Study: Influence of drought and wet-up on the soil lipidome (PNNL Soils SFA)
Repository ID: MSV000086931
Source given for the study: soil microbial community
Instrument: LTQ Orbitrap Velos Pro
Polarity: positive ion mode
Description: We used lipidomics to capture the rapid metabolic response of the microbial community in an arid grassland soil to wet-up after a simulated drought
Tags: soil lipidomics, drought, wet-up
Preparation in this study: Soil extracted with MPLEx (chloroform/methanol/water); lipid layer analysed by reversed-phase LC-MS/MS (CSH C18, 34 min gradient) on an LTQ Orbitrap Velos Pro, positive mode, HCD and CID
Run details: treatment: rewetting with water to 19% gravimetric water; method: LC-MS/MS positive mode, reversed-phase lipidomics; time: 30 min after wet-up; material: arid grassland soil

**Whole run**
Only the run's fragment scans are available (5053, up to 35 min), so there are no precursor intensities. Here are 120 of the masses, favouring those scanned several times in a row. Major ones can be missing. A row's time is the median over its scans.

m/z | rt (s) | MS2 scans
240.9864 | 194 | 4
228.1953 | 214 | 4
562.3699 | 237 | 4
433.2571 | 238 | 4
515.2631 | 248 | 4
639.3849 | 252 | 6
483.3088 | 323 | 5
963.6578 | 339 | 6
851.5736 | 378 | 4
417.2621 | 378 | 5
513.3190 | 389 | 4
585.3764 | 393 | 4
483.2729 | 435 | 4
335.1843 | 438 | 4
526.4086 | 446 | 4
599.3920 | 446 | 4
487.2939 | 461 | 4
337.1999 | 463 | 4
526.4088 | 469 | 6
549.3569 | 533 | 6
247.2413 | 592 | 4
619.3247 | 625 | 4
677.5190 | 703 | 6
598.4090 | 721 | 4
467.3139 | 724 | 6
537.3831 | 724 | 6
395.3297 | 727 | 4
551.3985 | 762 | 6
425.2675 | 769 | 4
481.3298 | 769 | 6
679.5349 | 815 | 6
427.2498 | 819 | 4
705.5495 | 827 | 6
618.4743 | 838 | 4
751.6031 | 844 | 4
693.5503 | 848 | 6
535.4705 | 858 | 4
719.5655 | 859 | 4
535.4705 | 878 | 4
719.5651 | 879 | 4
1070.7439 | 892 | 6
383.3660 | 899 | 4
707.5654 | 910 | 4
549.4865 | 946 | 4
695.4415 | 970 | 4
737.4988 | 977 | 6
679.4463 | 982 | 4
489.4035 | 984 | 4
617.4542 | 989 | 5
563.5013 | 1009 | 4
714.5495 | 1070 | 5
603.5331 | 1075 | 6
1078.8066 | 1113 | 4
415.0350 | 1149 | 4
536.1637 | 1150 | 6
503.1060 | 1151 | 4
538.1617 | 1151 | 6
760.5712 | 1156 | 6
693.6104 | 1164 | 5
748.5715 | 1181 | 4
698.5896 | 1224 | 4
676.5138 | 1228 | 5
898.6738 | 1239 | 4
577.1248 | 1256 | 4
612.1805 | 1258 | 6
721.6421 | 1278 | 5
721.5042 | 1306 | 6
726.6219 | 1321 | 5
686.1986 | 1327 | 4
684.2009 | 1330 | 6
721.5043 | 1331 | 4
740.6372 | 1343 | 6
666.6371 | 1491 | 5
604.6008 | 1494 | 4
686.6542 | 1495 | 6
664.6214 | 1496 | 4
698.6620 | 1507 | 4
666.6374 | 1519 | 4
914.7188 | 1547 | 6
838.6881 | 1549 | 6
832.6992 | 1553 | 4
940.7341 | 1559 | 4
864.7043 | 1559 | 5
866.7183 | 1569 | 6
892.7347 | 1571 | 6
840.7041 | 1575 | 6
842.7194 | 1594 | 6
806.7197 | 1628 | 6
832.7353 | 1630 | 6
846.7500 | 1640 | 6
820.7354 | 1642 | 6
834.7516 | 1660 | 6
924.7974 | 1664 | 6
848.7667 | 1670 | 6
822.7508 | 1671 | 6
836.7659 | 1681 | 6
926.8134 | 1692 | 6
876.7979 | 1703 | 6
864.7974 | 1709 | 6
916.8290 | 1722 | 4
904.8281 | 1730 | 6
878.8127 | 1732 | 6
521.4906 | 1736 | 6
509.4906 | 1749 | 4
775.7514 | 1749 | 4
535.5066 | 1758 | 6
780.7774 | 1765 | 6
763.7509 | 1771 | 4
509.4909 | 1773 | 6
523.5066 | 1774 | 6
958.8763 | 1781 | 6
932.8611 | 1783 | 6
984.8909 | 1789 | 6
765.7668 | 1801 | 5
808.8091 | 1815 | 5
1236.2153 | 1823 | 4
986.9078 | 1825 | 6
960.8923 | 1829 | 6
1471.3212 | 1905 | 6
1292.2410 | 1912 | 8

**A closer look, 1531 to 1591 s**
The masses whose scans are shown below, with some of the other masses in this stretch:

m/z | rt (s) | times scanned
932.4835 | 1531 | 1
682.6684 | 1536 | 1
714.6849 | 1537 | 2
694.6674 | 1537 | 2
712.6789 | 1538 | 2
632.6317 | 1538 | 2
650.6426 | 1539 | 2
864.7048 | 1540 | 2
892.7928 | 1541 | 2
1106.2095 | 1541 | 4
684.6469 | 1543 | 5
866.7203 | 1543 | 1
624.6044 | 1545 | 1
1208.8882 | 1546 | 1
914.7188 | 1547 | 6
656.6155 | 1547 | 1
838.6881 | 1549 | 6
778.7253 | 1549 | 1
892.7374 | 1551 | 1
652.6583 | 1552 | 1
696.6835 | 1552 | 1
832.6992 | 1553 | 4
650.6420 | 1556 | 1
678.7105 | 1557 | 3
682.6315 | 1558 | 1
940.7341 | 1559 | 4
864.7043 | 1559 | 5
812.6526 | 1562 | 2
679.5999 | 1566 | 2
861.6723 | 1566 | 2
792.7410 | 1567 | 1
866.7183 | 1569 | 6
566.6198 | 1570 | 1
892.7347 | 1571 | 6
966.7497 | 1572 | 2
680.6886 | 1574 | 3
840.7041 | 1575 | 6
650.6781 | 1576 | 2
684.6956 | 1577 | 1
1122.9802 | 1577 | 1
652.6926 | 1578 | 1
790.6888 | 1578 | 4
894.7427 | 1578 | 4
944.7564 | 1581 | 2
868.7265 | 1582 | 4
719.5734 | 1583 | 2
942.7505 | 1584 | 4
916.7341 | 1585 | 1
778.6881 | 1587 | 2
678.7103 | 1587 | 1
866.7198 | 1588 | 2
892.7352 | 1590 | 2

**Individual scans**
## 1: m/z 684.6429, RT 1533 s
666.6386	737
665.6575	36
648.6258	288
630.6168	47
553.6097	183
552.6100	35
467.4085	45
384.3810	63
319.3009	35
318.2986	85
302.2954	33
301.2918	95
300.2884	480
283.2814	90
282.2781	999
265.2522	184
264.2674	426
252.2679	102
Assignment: Likely inorganic or metal-containing ion. A better scan would help confirm this.

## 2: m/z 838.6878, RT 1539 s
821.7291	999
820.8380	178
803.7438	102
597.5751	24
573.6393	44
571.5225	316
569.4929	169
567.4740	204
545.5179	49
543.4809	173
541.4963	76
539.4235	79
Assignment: Tentative composition C53H92NO6+. Much of the strong signal is not assigned to this ion.

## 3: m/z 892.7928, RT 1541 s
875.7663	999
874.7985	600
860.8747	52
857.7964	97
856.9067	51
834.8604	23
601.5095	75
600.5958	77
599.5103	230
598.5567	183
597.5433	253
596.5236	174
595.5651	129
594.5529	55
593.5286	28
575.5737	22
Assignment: Tentative composition C55H106NO7+.
Annotated peaks:
- 595.5651 C38H75O4+
- 596.5236 C36H70NO5+
- 597.5433 C37H73O5+
- 875.7663 C55H103O7+ (NH3 lost)

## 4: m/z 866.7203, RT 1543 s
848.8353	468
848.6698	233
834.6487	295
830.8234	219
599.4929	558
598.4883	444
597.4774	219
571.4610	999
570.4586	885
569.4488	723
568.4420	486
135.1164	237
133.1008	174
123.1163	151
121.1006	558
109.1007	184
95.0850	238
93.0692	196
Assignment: The ion is C55H96NO6+.

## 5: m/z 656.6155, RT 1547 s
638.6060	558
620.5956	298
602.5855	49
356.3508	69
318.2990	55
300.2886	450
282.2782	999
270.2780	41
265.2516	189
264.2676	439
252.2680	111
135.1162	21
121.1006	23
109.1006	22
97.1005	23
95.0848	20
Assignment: A weak lead: Cer 40:0;O4, C40H81NO5, [M+H]+.
Annotated peaks:
- 252.2680 C17H34N+
- 264.2676 C18H34N+
- 265.2516 C18H33O+
- 270.2780 C17H36NO+
- 282.2782 C18H36NO+
- 300.2886 C18H38NO2+
- 318.2990 C18H40NO3+
- 356.3508 C22H46NO2+
- 602.5855 C40H76NO2+ (3 H2O lost)
- 620.5956 C40H78NO3+ (2 H2O lost)
- 638.6060 C40H80NO4+ (H2O lost)

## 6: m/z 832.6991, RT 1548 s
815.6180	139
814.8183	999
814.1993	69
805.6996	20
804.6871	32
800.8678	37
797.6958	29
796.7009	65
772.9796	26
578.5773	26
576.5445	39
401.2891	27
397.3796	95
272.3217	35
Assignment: Tentative composition C51H94NO7+. Much of the strong signal is not assigned to this ion.

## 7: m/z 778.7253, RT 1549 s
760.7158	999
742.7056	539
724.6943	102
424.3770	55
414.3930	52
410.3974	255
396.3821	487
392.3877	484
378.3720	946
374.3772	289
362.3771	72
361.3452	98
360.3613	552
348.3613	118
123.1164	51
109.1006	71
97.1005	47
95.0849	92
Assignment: A weak lead: Cer 49:2;O4, C49H95NO5, [M+H]+.
Annotated peaks:
- 95.0849 C7H11+
- 97.1005 C7H13+
- 109.1006 C8H13+
- 123.1164 C9H15+
- 348.3613 C24H46N+
- 360.3613 C25H46N+
- 361.3452 C25H45O+
- 362.3771 C25H48N+
- 374.3772 C26H48N+
- 378.3720 C25H48NO+
- 392.3877 C26H50NO+
- 396.3821 C25H50NO2+
- 410.3974 C26H52NO2+
- 414.3930 C25H52NO3+
- 424.3770 C26H50NO3+
- 724.6943 C49H90NO2+ (3 H2O lost)
- 742.7056 C49H92NO3+ (2 H2O lost)
- 760.7158 C49H94NO4+ (H2O lost)

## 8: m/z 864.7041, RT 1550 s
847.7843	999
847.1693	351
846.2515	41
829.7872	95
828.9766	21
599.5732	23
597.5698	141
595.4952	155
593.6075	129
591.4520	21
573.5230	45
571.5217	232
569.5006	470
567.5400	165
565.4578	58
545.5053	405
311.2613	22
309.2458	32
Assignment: Tentative composition C55H94NO6+.

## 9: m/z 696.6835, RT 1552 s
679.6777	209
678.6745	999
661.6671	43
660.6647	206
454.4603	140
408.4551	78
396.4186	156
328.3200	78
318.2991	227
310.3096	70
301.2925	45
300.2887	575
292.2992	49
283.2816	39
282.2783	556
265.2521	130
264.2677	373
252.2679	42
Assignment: A weak lead: Cer 44:0;O3, C44H89NO4, [M+H]+.
Annotated peaks:
- 252.2679 C17H34N+
- 264.2677 C18H34N+
- 265.2521 C18H33O+
- 282.2783 C18H36NO+
- 292.2992 C20H38N+
- 300.2887 C18H38NO2+
- 310.3096 C20H40NO+
- 318.2991 C18H40NO3+
- 328.3200 C20H42NO2+
- 396.4186 C26H54NO+
- 408.4551 C28H58N+
- 454.4603 C29H60NO2+
- 660.6647 C44H86NO2+ (2 H2O lost)
- 678.6745 C44H88NO3+ (H2O lost)

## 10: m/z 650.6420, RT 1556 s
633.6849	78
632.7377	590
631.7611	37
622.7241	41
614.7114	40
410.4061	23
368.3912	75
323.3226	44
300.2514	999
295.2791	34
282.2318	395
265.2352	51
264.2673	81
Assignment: Tentative composition C42H84NO3+.
Annotated peaks:
- 264.2673 C18H34N+
- 300.2514 C17H34NO3+

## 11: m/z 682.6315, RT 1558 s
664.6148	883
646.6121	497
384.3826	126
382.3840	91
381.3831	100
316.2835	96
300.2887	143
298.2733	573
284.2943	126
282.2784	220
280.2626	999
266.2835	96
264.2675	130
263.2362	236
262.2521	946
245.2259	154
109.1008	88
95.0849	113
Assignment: Ion C42H84NO5+, likely [M+H]+ of C42H83NO5; structure open.
Annotated peaks:
- 95.0849 C7H11+
- 109.1008 C8H13+
- 245.2259 C18H29+
- 262.2521 C18H32N+
- 263.2362 C18H31O+
- 264.2675 C18H34N+
- 266.2835 C18H36N+
- 280.2626 C18H34NO+
- 282.2784 C18H36NO+
- 284.2943 C18H38NO+
- 298.2733 C18H36NO2+
- 300.2887 C18H38NO2+
- 316.2835 C18H38NO3+
- 384.3826 C24H50NO2+
- 646.6121 C42H80NO3+ (2 H2O lost)

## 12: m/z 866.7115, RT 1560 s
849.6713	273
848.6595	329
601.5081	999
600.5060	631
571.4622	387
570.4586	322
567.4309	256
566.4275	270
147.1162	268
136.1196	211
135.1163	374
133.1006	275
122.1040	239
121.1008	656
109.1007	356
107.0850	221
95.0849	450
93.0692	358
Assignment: Tentative composition C55H94NO6+. What was isolated is the M+2 isotope of that ion.

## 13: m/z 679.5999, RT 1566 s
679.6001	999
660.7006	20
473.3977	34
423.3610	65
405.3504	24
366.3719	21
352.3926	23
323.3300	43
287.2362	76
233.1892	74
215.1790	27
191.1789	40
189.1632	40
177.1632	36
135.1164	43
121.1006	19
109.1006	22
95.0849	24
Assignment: Tentatively CCCCCCCCCCCCCCCC(=O)OC1CCC2(C)C(CCC3(C)C2C(=O)C=C2C4C(C)C(C)CCC4(C)CCC23C)C1(C)C or a related isomer (C46H78O3, [M+H]+).
Annotated peaks:
- 95.0849 C7H11+
- 109.1006 C8H13+
- 121.1006 C9H13+
- 135.1164 C10H15+
- 177.1632 C13H21+
- 189.1632 C14H21+
- 191.1789 C14H23+
- 215.1790 C16H23+
- 233.1892 C16H25O+
- 287.2362 C20H31O+
- 323.3300 C22H43O+
- 405.3504 C30H45+
- 423.3610 C30H47O+
- 473.3977 C31H53O3+
- 679.6001 C46H79O3+ (precursor)

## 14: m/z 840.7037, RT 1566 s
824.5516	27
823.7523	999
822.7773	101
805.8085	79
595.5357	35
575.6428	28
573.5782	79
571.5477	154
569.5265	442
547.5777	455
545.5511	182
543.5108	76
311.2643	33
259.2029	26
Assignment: Tentative composition C53H94NO6+.

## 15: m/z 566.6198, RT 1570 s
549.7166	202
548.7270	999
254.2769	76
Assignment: Likely inorganic or metal-containing ion. A better scan would help confirm this.

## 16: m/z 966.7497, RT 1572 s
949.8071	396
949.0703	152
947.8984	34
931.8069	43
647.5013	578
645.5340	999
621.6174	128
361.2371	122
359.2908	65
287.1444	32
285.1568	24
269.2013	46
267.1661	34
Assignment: Tentative composition C63H100NO6+.

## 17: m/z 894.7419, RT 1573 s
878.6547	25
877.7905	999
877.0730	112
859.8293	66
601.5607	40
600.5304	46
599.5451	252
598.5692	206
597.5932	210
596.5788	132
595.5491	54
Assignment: Tentative composition C57H98NO6+. What was isolated is the M+2 isotope of that ion.

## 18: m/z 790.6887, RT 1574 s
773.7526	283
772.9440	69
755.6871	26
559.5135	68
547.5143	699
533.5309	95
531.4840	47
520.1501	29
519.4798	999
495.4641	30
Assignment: The ion is C49H92NO6+. A better scan would help confirm this.

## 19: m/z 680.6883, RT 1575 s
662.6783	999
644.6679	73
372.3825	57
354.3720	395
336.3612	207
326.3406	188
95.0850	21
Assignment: Likely the lipid Cer 44:0;O2 (C44H89NO3, [M+H]+).
Annotated peaks:
- 326.3406 C21H44NO+
- 336.3612 C23H46N+
- 354.3720 C23H48NO+
- 372.3825 C23H50NO2+
- 644.6679 C44H86NO+ (2 H2O lost)
- 662.6783 C44H88NO2+ (H2O lost)

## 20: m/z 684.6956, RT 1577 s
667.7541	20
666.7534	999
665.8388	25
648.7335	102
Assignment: Likely inorganic or metal-containing ion.

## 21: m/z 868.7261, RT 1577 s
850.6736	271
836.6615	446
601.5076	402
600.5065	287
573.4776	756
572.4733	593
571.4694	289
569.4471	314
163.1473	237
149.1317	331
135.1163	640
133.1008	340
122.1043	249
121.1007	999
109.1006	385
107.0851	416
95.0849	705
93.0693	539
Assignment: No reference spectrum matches. No confident formula. Fragments with one fitting formula: 163.1473 C12H19+, 149.1317 C11H17+, 135.1163 C10H15+, 133.1008 C10H13+, 121.1007 C9H13+, 109.1006 C8H13+, 107.0851 C8H11+, 95.0849 C7H11+, 93.0693 C7H9+.

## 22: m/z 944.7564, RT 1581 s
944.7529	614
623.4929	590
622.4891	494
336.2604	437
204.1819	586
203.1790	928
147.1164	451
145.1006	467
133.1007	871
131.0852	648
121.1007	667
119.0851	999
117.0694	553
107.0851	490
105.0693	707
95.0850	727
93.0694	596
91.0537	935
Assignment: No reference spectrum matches. No confident formula. Fragments with one fitting formula: 147.1164 C11H15+, 145.1006 C11H13+, 133.1007 C10H13+, 131.0852 C10H11+, 121.1007 C9H13+, 119.0851 C9H11+, 117.0694 C9H9+, 107.0851 C8H11+, 105.0693 C8H9+, 95.0850 C7H11+, 93.0694 C7H9+, 91.0537 C7H7+. Often a marker: 91.0537 (benzyl or tropylium); isomers are possible.

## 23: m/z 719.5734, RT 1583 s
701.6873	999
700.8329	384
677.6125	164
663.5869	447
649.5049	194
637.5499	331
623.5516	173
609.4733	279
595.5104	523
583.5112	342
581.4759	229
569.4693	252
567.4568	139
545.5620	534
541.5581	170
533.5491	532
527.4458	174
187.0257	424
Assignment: The ion is C51H75O2+. A better scan would help confirm this.

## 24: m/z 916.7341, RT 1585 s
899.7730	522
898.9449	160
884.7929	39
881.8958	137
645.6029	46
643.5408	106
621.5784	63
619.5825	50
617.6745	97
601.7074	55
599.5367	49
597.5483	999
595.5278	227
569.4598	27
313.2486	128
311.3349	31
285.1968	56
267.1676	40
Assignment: Tentative composition C59H98NO6+.

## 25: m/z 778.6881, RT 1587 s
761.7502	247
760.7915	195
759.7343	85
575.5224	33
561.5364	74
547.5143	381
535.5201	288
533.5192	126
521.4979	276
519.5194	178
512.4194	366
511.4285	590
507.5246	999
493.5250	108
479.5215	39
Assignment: The ion is C48H92NO6+. A better scan would help confirm this.

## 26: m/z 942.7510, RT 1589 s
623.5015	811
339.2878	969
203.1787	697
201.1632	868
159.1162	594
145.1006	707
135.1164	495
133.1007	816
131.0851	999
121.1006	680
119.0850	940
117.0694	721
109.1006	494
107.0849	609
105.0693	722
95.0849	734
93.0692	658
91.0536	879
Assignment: Ion C61H100NO6+, likely [M+NH4]+ of C61H96O6; structure open.
Annotated peaks:
- 91.0536 C7H7+
- 93.0692 C7H9+
- 95.0849 C7H11+
- 105.0693 C8H9+
- 107.0849 C8H11+
- 109.1006 C8H13+
- 117.0694 C9H9+
- 119.0850 C9H11+
- 121.1006 C9H13+
- 131.0851 C10H11+
- 133.1007 C10H13+
- 135.1164 C10H15+
- 145.1006 C11H13+
- 159.1162 C12H15+
- 201.1632 C15H21+
- 203.1787 C15H23+
- 339.2878 C21H39O3+
- 623.5015 C41H67O4+

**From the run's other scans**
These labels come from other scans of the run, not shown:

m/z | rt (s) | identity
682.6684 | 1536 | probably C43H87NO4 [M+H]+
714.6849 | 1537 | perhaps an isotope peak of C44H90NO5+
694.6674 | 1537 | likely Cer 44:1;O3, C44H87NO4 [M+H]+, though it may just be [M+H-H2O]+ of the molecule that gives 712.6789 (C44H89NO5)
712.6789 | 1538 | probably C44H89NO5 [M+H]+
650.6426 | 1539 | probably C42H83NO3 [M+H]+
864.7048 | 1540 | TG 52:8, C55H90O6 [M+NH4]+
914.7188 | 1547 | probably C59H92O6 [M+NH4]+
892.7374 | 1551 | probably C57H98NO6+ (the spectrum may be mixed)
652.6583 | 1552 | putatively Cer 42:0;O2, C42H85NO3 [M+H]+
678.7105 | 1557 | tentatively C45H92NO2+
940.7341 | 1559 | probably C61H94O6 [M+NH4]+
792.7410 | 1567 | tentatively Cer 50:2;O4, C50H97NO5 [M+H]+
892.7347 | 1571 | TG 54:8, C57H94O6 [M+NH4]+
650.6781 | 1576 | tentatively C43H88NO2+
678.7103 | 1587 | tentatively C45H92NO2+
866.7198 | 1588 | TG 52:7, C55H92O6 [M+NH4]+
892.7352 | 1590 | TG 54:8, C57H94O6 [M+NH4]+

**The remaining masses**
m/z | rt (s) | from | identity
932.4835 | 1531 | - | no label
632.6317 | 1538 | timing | probably [M+H-H2O]+ of the molecule that gives 650.6426 (C42H83NO3)
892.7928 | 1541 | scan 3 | tentatively C55H106NO7+
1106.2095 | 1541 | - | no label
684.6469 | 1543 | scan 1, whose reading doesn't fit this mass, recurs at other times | no label (perhaps background, or a peak's tail)
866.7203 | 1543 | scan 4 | probably C55H96NO6+
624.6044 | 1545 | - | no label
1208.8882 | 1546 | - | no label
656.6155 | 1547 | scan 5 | tentatively Cer 40:0;O4, C40H81NO5 [M+H]+
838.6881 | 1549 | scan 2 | tentatively C53H92NO6+ (the spectrum may be mixed)
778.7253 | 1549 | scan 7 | tentatively Cer 49:2;O4, C49H95NO5 [M+H]+
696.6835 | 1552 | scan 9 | tentatively Cer 44:0;O3, C44H89NO4 [M+H]+
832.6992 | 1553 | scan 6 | tentatively C51H94NO7+ (the spectrum may be mixed)
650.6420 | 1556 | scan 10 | tentatively C42H84NO3+
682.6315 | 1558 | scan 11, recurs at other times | probably C42H83NO5 [M+H]+ (perhaps background, or a peak's tail)
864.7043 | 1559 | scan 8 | tentatively C55H94NO6+
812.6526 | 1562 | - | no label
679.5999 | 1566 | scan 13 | tentatively CCCCCCCCCCCCCCCC(=O)OC1CCC2(C)C(CCC3(C)C2C(=O)C=C2C4C(C)C(C)CCC4(C)CCC23C)C1(C)C or an isomer, C46H78O3 [M+H]+
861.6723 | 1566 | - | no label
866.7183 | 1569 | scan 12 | perhaps an isotope peak of C55H94NO6+
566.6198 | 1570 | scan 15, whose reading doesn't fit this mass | no label
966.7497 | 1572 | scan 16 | tentatively C63H100NO6+
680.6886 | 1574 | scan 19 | likely Cer 44:0;O2, C44H89NO3 [M+H]+
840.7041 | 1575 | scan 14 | tentatively C53H94NO6+
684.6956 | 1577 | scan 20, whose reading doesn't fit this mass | no label
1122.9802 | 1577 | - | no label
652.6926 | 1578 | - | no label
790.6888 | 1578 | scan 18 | probably C49H92NO6+
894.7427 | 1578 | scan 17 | perhaps an isotope peak of C57H98NO6+
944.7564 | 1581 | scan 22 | no label
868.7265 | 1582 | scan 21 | no label
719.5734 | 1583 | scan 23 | probably C51H75O2+
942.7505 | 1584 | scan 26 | probably C61H96O6 [M+NH4]+
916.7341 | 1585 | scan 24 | tentatively C59H98NO6+
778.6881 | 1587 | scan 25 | probably C48H92NO6+

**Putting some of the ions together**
- At 1539 s, 2 masses probably come from one molecule, C42H83NO3: 650.6426 [M+H]+ and 632.6317 [M+H-H2O]+.